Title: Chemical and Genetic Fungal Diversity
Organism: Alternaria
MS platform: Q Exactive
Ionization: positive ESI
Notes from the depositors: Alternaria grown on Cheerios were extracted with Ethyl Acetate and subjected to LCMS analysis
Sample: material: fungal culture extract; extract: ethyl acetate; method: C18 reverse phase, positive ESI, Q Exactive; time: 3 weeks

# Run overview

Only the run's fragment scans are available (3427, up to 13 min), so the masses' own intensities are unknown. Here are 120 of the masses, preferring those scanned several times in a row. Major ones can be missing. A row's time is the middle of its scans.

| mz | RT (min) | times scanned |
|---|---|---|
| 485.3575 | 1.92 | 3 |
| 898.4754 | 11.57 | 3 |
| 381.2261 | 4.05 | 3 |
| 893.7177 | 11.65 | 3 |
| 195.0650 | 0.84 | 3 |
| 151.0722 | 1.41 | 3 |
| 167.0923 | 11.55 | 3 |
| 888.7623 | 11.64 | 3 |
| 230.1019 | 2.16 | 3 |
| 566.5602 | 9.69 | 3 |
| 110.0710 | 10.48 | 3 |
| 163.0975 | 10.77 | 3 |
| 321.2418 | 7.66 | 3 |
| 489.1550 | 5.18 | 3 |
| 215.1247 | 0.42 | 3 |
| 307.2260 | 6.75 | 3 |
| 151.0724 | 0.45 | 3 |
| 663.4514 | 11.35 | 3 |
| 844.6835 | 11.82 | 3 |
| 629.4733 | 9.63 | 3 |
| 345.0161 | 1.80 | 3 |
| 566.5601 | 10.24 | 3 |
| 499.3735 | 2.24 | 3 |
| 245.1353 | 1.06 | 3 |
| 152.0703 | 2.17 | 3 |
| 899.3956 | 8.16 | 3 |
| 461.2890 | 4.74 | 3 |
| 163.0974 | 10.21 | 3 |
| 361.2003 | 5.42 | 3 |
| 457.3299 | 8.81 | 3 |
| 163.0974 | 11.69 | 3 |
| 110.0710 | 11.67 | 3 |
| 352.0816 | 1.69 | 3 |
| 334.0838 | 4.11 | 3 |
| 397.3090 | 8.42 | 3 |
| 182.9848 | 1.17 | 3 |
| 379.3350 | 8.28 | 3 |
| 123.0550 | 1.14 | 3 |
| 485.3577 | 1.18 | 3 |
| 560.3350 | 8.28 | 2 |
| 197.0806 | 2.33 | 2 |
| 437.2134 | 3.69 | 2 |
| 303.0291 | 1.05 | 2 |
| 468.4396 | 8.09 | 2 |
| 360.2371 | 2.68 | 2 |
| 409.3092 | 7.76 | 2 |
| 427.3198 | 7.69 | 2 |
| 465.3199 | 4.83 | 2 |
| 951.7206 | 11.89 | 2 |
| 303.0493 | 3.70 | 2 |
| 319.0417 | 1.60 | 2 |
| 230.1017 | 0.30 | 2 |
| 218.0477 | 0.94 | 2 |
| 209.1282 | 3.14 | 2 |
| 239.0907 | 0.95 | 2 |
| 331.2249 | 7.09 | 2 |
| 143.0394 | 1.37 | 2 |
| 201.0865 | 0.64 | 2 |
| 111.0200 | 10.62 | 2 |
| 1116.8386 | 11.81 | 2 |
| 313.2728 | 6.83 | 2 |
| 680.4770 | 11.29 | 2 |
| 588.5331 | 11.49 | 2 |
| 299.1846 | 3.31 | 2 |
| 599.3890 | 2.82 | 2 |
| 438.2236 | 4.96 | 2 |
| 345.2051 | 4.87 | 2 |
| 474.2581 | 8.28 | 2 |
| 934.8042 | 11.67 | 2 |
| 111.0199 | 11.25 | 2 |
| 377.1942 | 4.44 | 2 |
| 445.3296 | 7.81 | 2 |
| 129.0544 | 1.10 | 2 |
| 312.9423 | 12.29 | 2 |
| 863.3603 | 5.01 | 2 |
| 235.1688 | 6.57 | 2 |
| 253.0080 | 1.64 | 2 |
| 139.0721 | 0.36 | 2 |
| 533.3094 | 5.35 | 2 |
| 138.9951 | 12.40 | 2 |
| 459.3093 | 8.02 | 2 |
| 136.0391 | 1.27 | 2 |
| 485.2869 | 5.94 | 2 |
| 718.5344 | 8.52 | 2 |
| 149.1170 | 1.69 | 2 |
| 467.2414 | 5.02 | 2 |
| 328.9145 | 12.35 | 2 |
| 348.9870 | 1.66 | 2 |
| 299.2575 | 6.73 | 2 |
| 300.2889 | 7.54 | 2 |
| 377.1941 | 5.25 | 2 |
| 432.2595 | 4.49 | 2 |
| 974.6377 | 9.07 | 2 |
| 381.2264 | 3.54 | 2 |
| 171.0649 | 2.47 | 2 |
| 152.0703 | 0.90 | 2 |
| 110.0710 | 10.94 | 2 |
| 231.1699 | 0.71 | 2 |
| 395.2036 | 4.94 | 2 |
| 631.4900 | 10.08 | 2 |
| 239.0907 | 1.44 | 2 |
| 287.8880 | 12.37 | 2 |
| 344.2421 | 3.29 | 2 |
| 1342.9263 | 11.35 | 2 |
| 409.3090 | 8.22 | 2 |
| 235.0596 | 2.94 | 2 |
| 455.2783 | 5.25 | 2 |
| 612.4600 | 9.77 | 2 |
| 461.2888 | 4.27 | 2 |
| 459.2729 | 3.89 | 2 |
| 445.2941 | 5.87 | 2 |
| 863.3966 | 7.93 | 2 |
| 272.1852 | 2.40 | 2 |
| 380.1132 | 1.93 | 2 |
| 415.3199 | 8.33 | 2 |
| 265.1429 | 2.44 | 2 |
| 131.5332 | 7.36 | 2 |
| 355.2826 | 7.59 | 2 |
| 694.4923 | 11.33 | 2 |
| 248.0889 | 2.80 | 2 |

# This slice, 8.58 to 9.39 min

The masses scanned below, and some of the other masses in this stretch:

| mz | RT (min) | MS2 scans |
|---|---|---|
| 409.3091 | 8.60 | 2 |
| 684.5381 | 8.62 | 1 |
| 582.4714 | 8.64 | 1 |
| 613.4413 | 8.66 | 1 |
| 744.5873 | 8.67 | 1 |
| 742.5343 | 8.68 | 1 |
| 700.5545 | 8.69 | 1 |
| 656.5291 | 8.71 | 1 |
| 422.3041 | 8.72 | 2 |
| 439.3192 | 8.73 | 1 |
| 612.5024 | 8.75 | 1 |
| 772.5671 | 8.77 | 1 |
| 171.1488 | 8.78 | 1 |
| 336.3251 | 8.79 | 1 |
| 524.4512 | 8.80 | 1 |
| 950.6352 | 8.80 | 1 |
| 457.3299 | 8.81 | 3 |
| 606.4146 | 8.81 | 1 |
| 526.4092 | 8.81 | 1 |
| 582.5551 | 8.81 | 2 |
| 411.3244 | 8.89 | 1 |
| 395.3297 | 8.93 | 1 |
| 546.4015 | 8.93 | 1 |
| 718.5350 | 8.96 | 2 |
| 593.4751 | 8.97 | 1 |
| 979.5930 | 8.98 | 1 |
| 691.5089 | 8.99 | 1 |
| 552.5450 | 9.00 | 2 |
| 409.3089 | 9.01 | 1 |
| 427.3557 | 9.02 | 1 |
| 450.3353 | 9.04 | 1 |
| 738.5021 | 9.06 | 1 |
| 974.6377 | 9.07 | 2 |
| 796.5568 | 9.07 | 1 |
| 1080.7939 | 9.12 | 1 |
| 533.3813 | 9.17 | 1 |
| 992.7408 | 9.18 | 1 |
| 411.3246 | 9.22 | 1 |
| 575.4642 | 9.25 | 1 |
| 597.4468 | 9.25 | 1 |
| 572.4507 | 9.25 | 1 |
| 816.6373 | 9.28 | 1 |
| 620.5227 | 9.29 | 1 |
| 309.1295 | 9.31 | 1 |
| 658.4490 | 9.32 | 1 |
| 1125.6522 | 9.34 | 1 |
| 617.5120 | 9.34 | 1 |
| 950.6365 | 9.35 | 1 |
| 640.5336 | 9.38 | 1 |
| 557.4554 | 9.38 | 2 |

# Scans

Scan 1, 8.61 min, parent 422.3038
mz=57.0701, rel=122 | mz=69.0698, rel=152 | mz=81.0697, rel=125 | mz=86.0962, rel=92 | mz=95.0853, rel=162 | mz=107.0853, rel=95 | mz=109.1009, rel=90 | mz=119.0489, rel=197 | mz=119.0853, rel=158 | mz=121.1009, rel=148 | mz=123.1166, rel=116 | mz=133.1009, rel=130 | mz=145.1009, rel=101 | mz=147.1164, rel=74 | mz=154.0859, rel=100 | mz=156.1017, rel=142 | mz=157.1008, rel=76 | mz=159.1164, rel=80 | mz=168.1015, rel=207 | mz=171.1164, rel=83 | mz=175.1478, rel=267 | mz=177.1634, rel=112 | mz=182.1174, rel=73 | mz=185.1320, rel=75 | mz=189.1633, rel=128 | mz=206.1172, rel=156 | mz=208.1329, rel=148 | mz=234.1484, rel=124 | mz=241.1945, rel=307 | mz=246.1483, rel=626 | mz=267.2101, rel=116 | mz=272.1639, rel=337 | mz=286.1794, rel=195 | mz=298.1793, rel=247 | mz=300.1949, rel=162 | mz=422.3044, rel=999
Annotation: Tentative composition C28H40NO2+.
Peak formulas, by exact mass: 57.0701 = C4H9+; 69.0698 = C5H9+; 81.0697 = C6H9+; 86.0962 = C5H12N+; 95.0853 = C7H11+; 107.0853 = C8H11+; 109.1009 = C8H13+; 119.0489 = C8H7O+; 119.0853 = C9H11+; 123.1166 = C9H15+; 133.1009 = C10H13+; 145.1009 = C11H13+; 147.1164 = C11H15+; 154.0859 = C8H12NO2+; 156.1017 = C8H14NO2+; 157.1008 = C12H13+; 159.1164 = C12H15+; 168.1015 = C9H14NO2+; 171.1164 = C13H15+; 175.1478 = C13H19+; 177.1634 = C13H21+; 182.1174 = C10H16NO2+; 185.1320 = C14H17+; 189.1633 = C14H21+; 206.1172 = C12H16NO2+; 208.1329 = C12H18NO2+; 234.1484 = C14H20NO2+ loss of C14H20; 241.1945 = C18H25+ loss of C10H15NO2; 246.1483 = C15H20NO2+ loss of C13H20; 267.2101 = C20H27+ loss of C8H13NO2; 272.1639 = C17H22NO2+ loss of C11H18; 286.1794 = C18H24NO2+ loss of C10H16; 298.1793 = C19H24NO2+ loss of C9H16; 300.1949 = C19H26NO2+ loss of C9H14; 422.3044 = C28H40NO2+ (precursor)

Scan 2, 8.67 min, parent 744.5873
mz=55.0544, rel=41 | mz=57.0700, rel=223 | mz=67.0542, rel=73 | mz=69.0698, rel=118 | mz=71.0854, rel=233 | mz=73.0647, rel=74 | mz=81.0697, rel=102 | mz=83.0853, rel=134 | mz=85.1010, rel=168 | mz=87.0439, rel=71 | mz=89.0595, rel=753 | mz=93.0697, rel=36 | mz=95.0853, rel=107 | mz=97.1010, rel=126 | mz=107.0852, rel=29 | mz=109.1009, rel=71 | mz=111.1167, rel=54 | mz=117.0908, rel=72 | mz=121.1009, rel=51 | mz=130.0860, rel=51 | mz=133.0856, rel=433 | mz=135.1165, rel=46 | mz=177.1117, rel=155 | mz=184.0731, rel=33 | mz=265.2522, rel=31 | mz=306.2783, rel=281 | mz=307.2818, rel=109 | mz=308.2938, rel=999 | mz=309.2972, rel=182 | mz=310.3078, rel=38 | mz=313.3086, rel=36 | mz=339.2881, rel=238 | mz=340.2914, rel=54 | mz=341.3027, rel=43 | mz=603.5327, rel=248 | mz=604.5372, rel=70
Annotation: Tentative composition C42H83NO7P+. This spectrum alone may not be enough to confirm it.
Peak formulas, by exact mass: 55.0544 = C4H7+; 57.0700 = C4H9+; 67.0542 = C5H7+; 69.0698 = C5H9+; 71.0854 = C5H11+; 73.0647 = C4H9O+; 81.0697 = C6H9+; 83.0853 = C6H11+; 85.1010 = C6H13+; 87.0439 = C4H7O2+; 95.0853 = C7H11+; 97.1010 = C7H13+; 109.1009 = C8H13+; 111.1167 = C8H15+; 117.0908 = C6H13O2+; 130.0860 = C6H12NO2+; 135.1165 = C10H15+; 306.2783 = C20H36NO+; 308.2938 = C20H38NO+; 339.2881 = C21H39O3+; 603.5327 = C39H71O4+

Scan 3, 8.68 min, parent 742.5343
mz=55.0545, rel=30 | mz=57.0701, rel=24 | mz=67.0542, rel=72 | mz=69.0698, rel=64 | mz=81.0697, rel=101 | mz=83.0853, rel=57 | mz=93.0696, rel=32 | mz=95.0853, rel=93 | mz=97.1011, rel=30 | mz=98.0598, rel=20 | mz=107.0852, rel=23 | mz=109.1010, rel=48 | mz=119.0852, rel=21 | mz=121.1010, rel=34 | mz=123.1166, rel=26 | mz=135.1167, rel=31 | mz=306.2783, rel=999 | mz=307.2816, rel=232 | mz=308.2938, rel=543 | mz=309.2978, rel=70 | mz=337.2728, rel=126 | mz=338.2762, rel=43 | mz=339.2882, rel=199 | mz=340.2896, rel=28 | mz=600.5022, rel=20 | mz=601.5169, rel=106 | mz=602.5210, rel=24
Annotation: Tentatively LNAPE 18:1/N-18:2, CCCCCC=CCC=CCCCCCCCC(=O)NCCOP(=O)(O)OCC(O)COC(=O)CCCCCCCC=CCCCCCCCC or a related isomer (C41H76NO8P, [M+H]+). Likely class: Glycerophospholipids.
Peak formulas, by exact mass: 67.0542 = C5H7+; 69.0698 = C5H9+; 81.0697 = C6H9+; 83.0853 = C6H11+; 95.0853 = C7H11+; 109.1010 = C8H13+; 306.2783 = C20H36NO+; 308.2938 = C20H38NO+; 337.2728 = C21H37O3+; 339.2882 = C21H39O3+; 601.5169 = C39H69O4+ loss of C2H8NO4P

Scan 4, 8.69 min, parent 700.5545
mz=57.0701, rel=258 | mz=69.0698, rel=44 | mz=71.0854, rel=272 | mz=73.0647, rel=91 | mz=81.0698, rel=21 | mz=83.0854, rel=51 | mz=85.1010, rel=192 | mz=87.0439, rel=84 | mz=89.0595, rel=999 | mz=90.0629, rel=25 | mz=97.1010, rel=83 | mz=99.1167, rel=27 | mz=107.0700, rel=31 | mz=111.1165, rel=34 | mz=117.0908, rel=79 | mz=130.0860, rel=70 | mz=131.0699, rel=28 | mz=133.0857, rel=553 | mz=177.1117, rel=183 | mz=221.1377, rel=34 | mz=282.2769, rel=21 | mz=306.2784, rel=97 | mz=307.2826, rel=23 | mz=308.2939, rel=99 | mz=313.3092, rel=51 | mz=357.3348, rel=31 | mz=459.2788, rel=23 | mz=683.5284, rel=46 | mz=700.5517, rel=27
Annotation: Tentatively CCCCCCCCCCCCCCCCOCCOCCOCCOCCOCCOCCOCCOCCOCCOCCO or a related isomer (C36H74O11, [M+NH4]+). Likely class: Organooxygen compounds.
Structure candidates for C36H74O11 [M+NH4]+, most likely first: CCCCCCCCCCCCCCCCOCCOCCOCCOCCOCCOCCOCCOCCOCCOCCO: 0.40; other: 0.60
Peak formulas, by exact mass: 57.0701 = C4H9+; 69.0698 = C5H9+; 71.0854 = C5H11+; 73.0647 = C4H9O+; 83.0854 = C6H11+; 85.1010 = C6H13+; 87.0439 = C4H7O2+; 89.0595 = C4H9O2+; 97.1010 = C7H13+; 117.0908 = C6H13O2+; 133.0857 = C6H13O3+; 177.1117 = C8H17O4+; 306.2784 = C20H36NO+; 308.2939 = C20H38NO+; 313.3092 = C20H41O2+; 683.5284 = C36H75O11+ loss of NH3; 700.5517 = C36H78NO11+ (precursor)

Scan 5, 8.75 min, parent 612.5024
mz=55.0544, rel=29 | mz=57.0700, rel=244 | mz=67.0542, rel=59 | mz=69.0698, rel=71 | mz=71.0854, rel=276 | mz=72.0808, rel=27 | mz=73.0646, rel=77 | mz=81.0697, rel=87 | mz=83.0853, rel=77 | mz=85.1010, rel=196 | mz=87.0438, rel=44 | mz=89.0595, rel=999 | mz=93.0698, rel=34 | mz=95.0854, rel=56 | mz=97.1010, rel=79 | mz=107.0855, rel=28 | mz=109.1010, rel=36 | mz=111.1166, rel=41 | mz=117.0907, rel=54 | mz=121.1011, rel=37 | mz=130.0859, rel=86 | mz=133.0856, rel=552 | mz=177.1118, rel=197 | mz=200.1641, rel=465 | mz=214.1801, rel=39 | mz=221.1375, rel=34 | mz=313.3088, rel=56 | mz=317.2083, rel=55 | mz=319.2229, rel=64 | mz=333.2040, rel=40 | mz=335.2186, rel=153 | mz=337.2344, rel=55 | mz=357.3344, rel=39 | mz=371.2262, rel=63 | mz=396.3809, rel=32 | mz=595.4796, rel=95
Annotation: Tentative composition C32H70NO9+.
Peak formulas, by exact mass: 57.0700 = C4H9+; 67.0542 = C5H7+; 69.0698 = C5H9+; 71.0854 = C5H11+; 73.0646 = C4H9O+; 81.0697 = C6H9+; 83.0853 = C6H11+; 85.1010 = C6H13+; 87.0438 = C4H7O2+; 95.0854 = C7H11+; 97.1010 = C7H13+; 111.1166 = C8H15+; 117.0907 = C6H13O2+; 200.1641 = C11H22NO2+; 313.3088 = C20H41O2+; 371.2262 = C16H35O9+

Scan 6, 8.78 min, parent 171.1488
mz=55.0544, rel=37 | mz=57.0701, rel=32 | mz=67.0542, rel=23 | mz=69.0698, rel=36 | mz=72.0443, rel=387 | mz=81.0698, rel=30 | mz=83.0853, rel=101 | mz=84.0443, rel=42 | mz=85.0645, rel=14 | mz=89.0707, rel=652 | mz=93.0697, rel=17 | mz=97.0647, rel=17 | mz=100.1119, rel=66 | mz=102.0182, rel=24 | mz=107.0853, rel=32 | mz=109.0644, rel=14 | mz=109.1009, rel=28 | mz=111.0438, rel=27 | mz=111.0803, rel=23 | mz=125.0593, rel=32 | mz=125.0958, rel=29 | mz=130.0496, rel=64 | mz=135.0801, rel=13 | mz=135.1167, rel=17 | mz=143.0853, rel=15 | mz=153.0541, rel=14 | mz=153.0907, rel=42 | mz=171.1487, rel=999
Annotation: [M+H]+ of C9H18N2O; best candidate, uncertain: 3-Cyclohexyl-1,1-dimethylurea, CN(C)C(=O)NC1CCCCC1.
Structure candidates for C9H18N2O [M+H]+, most likely first: 3-Cyclohexyl-1,1-dimethylurea, CN(C)C(=O)NC1CCCCC1: 0.63; other: 0.37
Peak formulas, by exact mass: 55.0544 = C4H7+ loss of C5H12N2O; 57.0701 = C4H9+ loss of C5H10N2O; 69.0698 = C5H9+ loss of C4H10N2O; 72.0443 = C3H6NO+ loss of C6H13N; 81.0698 = C6H9+ loss of C3H10N2O; 83.0853 = C6H11+ loss of C3H8N2O; 84.0443 = C4H6NO+ loss of C5H13N; 89.0707 = C3H9N2O+ loss of C6H10; 100.1119 = C6H14N+ loss of C3H5NO; 107.0853 = C8H11+; 109.1009 = C8H13+ loss of CH6N2O; 125.0958 = C8H13O+ loss of CH6N2; 171.1487 = C9H19N2O+ (precursor)

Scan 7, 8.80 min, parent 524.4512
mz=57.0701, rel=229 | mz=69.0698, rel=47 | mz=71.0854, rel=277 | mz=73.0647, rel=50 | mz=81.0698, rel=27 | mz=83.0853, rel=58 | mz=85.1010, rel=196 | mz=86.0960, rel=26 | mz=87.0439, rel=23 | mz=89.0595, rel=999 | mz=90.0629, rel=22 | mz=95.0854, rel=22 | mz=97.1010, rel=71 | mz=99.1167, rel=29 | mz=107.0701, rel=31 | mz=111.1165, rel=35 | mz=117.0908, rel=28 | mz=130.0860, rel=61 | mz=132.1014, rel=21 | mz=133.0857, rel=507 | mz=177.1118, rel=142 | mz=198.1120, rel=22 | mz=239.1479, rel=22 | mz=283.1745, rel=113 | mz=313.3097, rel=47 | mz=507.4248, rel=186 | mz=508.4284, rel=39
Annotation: Tentatively CCCCCCCCCCCCCCCCOCCOCCOCCOCCOCCOCCO or a related isomer (C28H58O7, [M+NH4]+). Likely class: Organooxygen compounds.
Peak formulas, by exact mass: 57.0701 = C4H9+; 69.0698 = C5H9+; 71.0854 = C5H11+; 73.0647 = C4H9O+; 83.0853 = C6H11+; 85.1010 = C6H13+; 97.1010 = C7H13+; 283.1745 = C12H27O7+; 507.4248 = C28H59O7+ loss of NH3

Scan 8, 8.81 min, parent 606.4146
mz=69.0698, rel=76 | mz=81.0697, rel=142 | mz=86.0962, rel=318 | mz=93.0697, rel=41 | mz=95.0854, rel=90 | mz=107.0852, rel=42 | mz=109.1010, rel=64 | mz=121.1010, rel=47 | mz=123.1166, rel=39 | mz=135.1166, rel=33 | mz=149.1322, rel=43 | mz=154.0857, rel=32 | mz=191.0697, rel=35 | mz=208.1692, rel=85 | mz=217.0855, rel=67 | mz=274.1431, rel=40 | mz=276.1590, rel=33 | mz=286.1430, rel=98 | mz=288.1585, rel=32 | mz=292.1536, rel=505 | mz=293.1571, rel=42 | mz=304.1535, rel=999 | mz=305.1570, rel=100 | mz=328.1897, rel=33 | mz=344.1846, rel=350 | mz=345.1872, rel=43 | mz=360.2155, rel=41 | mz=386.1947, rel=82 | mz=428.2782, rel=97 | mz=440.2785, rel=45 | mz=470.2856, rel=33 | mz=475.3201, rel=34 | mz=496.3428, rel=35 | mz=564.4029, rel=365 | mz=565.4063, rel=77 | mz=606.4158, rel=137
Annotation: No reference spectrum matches. Tentative formulas, best first: C38H56NO5+ 0.48. Losses from the precursor: C2H2O to 564.4029. Small ions: 109.1010 C8H13+, 95.0854 C7H11+, 86.0962 C5H12N+, 81.0697 C6H9+, 69.0698 C5H9+. Commonly read as 86.0962 (leucine or isoleucine immonium), though other structures fit.

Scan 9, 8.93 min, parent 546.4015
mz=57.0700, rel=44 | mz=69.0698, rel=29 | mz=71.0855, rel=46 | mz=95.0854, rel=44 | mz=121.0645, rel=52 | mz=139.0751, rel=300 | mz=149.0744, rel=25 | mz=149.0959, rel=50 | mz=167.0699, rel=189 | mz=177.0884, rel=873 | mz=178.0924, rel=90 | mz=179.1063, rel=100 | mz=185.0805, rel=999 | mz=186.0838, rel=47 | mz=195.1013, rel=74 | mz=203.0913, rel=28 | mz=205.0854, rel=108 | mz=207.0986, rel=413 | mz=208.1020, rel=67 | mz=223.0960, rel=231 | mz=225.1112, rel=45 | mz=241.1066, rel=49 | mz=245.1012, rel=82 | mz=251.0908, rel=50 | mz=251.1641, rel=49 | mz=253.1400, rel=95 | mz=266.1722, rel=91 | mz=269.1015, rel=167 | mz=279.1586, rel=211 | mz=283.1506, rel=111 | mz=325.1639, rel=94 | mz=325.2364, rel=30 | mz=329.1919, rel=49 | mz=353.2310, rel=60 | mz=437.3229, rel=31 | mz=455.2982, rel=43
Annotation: Tentative composition C29H56NO8+.
Peak formulas, by exact mass: 57.0700 = C4H9+; 71.0855 = C5H11+; 95.0854 = C7H11+; 121.0645 = C8H9O+; 139.0751 = C8H11O2+; 149.0959 = C10H13O+; 167.0699 = C9H11O3+; 179.1063 = C11H15O2+; 185.0805 = C9H13O4+; 195.1013 = C11H15O3+; 205.0854 = C12H13O3+; 223.0960 = C12H15O4+; 225.1112 = C12H17O4+; 241.1066 = C12H17O5+; 245.1012 = C11H17O6+; 251.0908 = C13H15O5+; 251.1641 = C15H23O3+; 269.1015 = C13H17O6+; 279.1586 = C16H23O4+

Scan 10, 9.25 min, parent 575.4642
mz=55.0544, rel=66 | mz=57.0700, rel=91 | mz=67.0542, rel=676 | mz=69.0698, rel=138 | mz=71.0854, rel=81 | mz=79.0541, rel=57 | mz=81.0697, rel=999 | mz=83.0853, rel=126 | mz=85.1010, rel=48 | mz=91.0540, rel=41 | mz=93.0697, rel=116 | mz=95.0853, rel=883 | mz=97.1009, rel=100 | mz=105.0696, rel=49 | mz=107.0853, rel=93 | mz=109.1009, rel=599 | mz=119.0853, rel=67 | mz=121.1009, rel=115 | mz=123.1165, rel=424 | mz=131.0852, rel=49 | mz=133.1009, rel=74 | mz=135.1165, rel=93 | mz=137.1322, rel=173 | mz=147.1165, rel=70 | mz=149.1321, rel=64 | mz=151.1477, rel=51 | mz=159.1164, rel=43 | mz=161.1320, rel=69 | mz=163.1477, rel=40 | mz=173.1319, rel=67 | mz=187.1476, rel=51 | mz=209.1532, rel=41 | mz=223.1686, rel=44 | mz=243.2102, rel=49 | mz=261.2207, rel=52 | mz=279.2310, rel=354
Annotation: Tentative composition C36H63O5+.
Peak formulas, by exact mass: 55.0544 = C4H7+; 57.0700 = C4H9+; 67.0542 = C5H7+; 69.0698 = C5H9+; 71.0854 = C5H11+; 79.0541 = C6H7+; 81.0697 = C6H9+; 83.0853 = C6H11+; 85.1010 = C6H13+; 91.0540 = C7H7+; 93.0697 = C7H9+; 95.0853 = C7H11+; 97.1009 = C7H13+; 105.0696 = C8H9+; 107.0853 = C8H11+; 109.1009 = C8H13+; 119.0853 = C9H11+; 123.1165 = C9H15+; 131.0852 = C10H11+; 133.1009 = C10H13+; 135.1165 = C10H15+; 137.1322 = C10H17+; 147.1165 = C11H15+; 149.1321 = C11H17+; 151.1477 = C11H19+; 159.1164 = C12H15+; 161.1320 = C12H17+; 163.1477 = C12H19+; 173.1319 = C13H17+; 187.1476 = C14H19+; 209.1532 = C13H21O2+; 223.1686 = C14H23O2+; 243.2102 = C18H27+; 261.2207 = C18H29O+; 279.2310 = C18H31O2+

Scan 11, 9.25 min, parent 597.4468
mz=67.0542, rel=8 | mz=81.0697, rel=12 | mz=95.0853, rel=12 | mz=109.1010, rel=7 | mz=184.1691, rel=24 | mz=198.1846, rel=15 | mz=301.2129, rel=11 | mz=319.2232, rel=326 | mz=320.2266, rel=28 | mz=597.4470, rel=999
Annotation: Tentative composition C36H62NaO5+.
Structure candidates for C36H62O5 [M+Na]+, most likely first: CCC=CCC=CCC(O)CCCCCCCCC(=O)OC(CC=CCC=CCC)CCCCCCCCC(=O)O: 0.10; CCC=CCCC(O)CC=CCCCCCCCC(=O)OC(CC=CCCCCCCCC(=O)O)CCC=CCC: 0.05; other: 0.85
Peak formulas, by exact mass: 319.2232 = C18H32NaO3+; 597.4470 = C36H62NaO5+ (precursor)

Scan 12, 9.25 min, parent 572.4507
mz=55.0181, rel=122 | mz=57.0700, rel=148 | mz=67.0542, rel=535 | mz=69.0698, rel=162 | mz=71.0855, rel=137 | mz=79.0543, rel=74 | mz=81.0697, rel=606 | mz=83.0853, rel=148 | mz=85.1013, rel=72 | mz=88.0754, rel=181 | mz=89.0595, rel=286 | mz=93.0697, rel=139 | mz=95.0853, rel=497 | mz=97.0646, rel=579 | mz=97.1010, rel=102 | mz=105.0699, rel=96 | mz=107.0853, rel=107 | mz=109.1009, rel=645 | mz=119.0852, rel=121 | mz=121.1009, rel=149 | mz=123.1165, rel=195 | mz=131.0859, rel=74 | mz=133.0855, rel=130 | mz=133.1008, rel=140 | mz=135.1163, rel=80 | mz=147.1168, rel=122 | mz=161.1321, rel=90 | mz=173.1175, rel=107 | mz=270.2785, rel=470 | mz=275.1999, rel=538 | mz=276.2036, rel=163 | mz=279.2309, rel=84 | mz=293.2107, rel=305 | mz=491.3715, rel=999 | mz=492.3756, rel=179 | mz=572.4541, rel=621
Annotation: Tentative composition C32H62NO7+.
Peak formulas, by exact mass: 55.0181 = C3H3O+; 57.0700 = C4H9+; 67.0542 = C5H7+; 69.0698 = C5H9+; 71.0855 = C5H11+; 79.0543 = C6H7+; 81.0697 = C6H9+; 83.0853 = C6H11+; 85.1013 = C6H13+; 93.0697 = C7H9+; 95.0853 = C7H11+; 97.0646 = C6H9O+; 97.1010 = C7H13+; 105.0699 = C8H9+; 107.0853 = C8H11+; 109.1009 = C8H13+; 119.0852 = C9H11+; 123.1165 = C9H15+; 131.0859 = C10H11+; 133.1008 = C10H13+; 135.1163 = C10H15+; 147.1168 = C11H15+; 161.1321 = C12H17+; 173.1175 = C9H17O3+; 270.2785 = C17H36NO+; 275.1999 = C18H27O2+; 279.2309 = C18H31O2+; 293.2107 = C18H29O3+; 491.3715 = C30H51O5+; 572.4541 = C32H62NO7+ (precursor)

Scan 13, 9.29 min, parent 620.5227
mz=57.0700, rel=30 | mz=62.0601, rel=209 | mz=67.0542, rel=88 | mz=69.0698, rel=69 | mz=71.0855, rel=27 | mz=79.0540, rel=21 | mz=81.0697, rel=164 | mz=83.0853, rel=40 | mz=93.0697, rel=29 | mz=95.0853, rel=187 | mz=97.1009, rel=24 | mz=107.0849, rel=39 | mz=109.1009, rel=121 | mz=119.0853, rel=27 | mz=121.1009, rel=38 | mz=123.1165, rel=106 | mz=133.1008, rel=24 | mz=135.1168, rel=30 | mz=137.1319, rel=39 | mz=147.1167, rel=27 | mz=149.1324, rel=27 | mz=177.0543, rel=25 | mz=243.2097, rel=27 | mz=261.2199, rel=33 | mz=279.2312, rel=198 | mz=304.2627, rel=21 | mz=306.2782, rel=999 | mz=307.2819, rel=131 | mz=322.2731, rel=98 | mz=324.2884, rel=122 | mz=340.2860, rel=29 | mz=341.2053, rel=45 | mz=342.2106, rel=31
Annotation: Tentative composition C38H70NO5+.
Peak formulas, by exact mass: 62.0601 = C2H8NO+; 67.0542 = C5H7+; 69.0698 = C5H9+; 81.0697 = C6H9+; 83.0853 = C6H11+; 95.0853 = C7H11+; 109.1009 = C8H13+; 123.1165 = C9H15+; 279.2312 = C18H31O2+; 306.2782 = C20H36NO+; 322.2731 = C20H36NO2+; 324.2884 = C20H38NO2+

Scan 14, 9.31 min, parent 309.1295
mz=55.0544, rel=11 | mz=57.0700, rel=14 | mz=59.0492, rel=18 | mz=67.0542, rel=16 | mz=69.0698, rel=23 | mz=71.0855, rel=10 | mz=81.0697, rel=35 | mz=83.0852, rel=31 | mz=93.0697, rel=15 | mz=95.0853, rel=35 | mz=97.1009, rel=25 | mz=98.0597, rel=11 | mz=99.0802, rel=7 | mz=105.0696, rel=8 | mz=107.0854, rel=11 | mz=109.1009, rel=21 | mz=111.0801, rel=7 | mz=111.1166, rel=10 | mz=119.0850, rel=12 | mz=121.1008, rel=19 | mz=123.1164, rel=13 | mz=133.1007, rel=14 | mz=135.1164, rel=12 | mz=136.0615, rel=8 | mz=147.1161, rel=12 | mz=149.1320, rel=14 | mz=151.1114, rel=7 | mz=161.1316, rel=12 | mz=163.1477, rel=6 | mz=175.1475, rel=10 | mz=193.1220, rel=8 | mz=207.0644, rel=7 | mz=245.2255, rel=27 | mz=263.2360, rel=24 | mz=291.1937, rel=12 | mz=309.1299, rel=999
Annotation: C14H22NaO6+; most likely C14H22O6 as [M+Na]+. No structure assigned.
Peak formulas, by exact mass: 55.0544 = C4H7+; 57.0700 = C4H9+; 59.0492 = C3H7O+; 67.0542 = C5H7+; 69.0698 = C5H9+; 71.0855 = C5H11+; 81.0697 = C6H9+; 83.0852 = C6H11+; 93.0697 = C7H9+; 95.0853 = C7H11+; 97.1009 = C7H13+; 99.0802 = C6H11O+; 105.0696 = C8H9+; 107.0854 = C8H11+; 109.1009 = C8H13+; 111.0801 = C7H11O+ loss of C7H11NaO5; 111.1166 = C8H15+ loss of C6H7NaO6; 119.0850 = C9H11+ loss of C5H11NaO6; 123.1164 = C9H15+ loss of C5H7NaO6; 133.1007 = C10H13+ loss of C4H9NaO6; 135.1164 = C10H15+ loss of C4H7NaO6; 147.1161 = C11H15+ loss of C3H7NaO6; 149.1320 = C11H17+ loss of C3H5NaO6; 151.1114 = C10H15O+ loss of C4H7NaO5; 161.1316 = C12H17+ loss of C2H5NaO6; 163.1477 = C12H19+ loss of C2H3NaO6; 193.1220 = C12H17O2+ loss of C2H5NaO4; 207.0644 = C11H11O4+; 309.1299 = C14H22NaO6+ (precursor)

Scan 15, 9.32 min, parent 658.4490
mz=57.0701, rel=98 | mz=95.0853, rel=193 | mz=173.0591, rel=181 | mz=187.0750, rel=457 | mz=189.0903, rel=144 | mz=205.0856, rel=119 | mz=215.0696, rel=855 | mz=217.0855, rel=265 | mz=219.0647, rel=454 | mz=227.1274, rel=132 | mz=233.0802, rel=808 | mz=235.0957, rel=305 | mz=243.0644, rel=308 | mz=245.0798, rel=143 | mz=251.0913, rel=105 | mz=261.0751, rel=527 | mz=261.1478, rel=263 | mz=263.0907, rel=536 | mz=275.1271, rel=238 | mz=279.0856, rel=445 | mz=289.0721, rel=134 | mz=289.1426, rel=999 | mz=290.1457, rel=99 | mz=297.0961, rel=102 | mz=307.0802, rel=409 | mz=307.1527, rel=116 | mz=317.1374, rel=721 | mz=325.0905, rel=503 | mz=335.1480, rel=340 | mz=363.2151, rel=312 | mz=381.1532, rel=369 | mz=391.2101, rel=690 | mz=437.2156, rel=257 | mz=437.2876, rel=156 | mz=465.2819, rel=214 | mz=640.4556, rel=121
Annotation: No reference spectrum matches. No formula scored well. Small ions: 95.0853 C7H11+, 57.0701 C4H9+.

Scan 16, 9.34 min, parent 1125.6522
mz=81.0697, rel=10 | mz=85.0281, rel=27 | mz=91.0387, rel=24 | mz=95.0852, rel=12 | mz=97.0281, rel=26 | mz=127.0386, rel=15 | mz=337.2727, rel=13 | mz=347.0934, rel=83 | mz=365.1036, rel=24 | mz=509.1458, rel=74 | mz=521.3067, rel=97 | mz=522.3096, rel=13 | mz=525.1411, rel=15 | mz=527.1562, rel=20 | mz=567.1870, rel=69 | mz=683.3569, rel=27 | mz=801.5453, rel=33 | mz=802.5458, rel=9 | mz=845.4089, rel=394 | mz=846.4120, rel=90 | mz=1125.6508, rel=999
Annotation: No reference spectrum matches. No formula scored well. Small ions: 97.0281 C5H5O2+, 91.0387 C3H7O3+, 85.0281 C4H5O2+.

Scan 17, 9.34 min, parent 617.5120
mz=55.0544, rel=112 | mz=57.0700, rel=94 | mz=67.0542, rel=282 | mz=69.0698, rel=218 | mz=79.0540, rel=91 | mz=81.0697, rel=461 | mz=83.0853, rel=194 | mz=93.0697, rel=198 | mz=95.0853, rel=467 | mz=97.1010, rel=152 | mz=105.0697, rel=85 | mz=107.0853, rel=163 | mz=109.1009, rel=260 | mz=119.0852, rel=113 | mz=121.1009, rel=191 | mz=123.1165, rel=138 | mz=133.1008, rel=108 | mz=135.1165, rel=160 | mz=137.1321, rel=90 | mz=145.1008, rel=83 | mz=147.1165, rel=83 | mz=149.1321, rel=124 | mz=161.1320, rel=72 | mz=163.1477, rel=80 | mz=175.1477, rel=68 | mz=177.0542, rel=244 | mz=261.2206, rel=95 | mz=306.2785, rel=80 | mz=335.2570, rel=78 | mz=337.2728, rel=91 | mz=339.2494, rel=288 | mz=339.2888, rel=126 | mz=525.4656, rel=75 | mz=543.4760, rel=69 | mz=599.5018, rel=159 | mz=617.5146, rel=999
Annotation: Tentative composition C39H69O5+.
Peak formulas, by exact mass: 55.0544 = C4H7+; 57.0700 = C4H9+; 67.0542 = C5H7+; 69.0698 = C5H9+; 79.0540 = C6H7+; 81.0697 = C6H9+; 83.0853 = C6H11+; 93.0697 = C7H9+; 95.0853 = C7H11+; 97.1010 = C7H13+; 105.0697 = C8H9+; 107.0853 = C8H11+; 109.1009 = C8H13+; 119.0852 = C9H11+; 123.1165 = C9H15+; 133.1008 = C10H13+; 135.1165 = C10H15+; 137.1321 = C10H17+; 145.1008 = C11H13+; 147.1165 = C11H15+; 149.1321 = C11H17+; 161.1320 = C12H17+; 163.1477 = C12H19+; 175.1477 = C13H19+; 177.0542 = C10H9O3+; 261.2206 = C18H29O+; 335.2570 = C21H35O3+; 337.2728 = C21H37O3+; 339.2888 = C21H39O3+; 525.4656 = C36H61O2+ loss of C3H8O3; 543.4760 = C36H63O3+ loss of C3H6O2; 599.5018 = C39H67O4+ loss of H2O; 617.5146 = C39H69O5+ (precursor)

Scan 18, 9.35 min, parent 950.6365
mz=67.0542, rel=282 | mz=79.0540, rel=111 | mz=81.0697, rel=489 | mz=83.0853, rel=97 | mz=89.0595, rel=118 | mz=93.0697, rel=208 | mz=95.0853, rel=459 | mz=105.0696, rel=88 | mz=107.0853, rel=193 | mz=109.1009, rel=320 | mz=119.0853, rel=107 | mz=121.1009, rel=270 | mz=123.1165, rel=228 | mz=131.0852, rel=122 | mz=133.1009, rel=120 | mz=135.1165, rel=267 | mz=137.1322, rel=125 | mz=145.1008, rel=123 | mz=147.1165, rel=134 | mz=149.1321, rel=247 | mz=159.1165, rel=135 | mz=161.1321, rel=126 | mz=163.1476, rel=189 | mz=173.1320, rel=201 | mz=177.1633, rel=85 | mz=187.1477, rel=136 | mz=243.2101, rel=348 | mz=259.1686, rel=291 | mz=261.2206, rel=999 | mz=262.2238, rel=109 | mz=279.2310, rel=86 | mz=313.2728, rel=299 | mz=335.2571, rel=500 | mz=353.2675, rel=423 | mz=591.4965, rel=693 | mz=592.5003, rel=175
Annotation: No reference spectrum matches. No formula scored well. Small ions: 173.1320 C13H17+, 163.1476 C12H19+, 161.1321 C12H17+, 159.1165 C12H15+, 149.1321 C11H17+, 147.1165 C11H15+, 145.1008 C11H13+, 137.1322 C10H17+, 135.1165 C10H15+, 133.1009 C10H13+, 131.0852 C10H11+, 123.1165 C9H15+, 119.0853 C9H11+, 109.1009 C8H13+, 107.0853 C8H11+, 105.0696 C8H9+, 95.0853 C7H11+, 93.0697 C7H9+, 89.0595 C4H9O2+, 83.0853 C6H11+, 81.0697 C6H9+, 79.0540 C6H7+, 67.0542 C5H7+.

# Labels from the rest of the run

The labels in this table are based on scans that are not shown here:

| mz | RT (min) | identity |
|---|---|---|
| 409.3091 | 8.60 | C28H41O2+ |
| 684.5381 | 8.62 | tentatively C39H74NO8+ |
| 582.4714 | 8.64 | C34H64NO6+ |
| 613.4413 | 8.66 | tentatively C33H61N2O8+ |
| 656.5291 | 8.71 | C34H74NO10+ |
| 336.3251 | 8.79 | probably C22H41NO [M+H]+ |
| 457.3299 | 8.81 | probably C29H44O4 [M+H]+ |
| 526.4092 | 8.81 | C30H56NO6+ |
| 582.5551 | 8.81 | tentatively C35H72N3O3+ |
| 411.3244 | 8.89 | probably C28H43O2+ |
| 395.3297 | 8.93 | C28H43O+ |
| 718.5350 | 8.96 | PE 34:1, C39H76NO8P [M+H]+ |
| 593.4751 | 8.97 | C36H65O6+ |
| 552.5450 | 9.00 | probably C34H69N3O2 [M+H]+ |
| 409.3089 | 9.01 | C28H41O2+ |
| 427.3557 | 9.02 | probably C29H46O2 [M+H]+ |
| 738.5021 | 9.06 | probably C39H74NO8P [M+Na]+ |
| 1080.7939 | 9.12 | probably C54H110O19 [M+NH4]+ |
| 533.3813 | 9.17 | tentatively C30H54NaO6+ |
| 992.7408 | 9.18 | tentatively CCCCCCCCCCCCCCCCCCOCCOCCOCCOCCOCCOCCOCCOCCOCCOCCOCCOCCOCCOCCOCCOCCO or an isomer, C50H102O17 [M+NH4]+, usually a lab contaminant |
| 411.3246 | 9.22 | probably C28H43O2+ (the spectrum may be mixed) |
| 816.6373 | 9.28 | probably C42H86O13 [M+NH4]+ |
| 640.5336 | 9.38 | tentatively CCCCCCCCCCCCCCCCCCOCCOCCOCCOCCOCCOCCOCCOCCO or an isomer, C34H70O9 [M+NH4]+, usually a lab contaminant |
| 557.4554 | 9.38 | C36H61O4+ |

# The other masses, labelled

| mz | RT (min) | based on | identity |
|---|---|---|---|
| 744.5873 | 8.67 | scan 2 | tentatively C42H83NO7P+ |
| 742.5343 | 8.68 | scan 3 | tentatively LNAPE 18:1/N-18:2 or an isomer, C41H76NO8P [M+H]+ |
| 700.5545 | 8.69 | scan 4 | tentatively CCCCCCCCCCCCCCCCOCCOCCOCCOCCOCCOCCOCCOCCOCCOCCO or an isomer, C36H74O11 [M+NH4]+, usually a lab contaminant |
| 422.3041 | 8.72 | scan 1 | tentatively C28H40NO2+ |
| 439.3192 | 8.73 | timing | probably [M+H-H2O]+ of the molecule that gives 457.3299 (C29H44O4) |
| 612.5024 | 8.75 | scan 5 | tentatively C32H70NO9+ |
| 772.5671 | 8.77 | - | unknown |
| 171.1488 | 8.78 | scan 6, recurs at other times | tentatively 3-Cyclohexyl-1,1-dimethylurea, C9H18N2O [M+H]+ (perhaps background, or a peak's tail) |
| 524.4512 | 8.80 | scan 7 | tentatively CCCCCCCCCCCCCCCCOCCOCCOCCOCCOCCOCCO or an isomer, C28H58O7 [M+NH4]+, usually a lab contaminant |
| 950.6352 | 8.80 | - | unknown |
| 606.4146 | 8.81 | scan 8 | unknown |
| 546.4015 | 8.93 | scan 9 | tentatively C29H56NO8+ |
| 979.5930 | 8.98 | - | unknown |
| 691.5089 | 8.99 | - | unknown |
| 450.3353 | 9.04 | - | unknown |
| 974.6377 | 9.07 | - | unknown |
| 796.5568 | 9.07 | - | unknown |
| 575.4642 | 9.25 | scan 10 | tentatively C36H63O5+ |
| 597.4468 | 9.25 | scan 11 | tentatively C36H62NaO5+ |
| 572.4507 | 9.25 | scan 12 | tentatively C32H62NO7+ |
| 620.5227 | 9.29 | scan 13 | tentatively C38H70NO5+ |
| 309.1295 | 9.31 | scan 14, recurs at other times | probably C14H22O6 [M+Na]+ (perhaps background, or a peak's tail) |
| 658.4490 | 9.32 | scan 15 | unknown |
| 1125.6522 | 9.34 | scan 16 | unknown |
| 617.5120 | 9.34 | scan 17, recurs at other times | tentatively C39H69O5+ (perhaps background, or a peak's tail) |
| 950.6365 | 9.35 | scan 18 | unknown |

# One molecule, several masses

- At 8.81 min, 2 masses probably come from one molecule, C29H44O4: 457.3299 [M+H]+ and 439.3192 [M+H-H2O]+.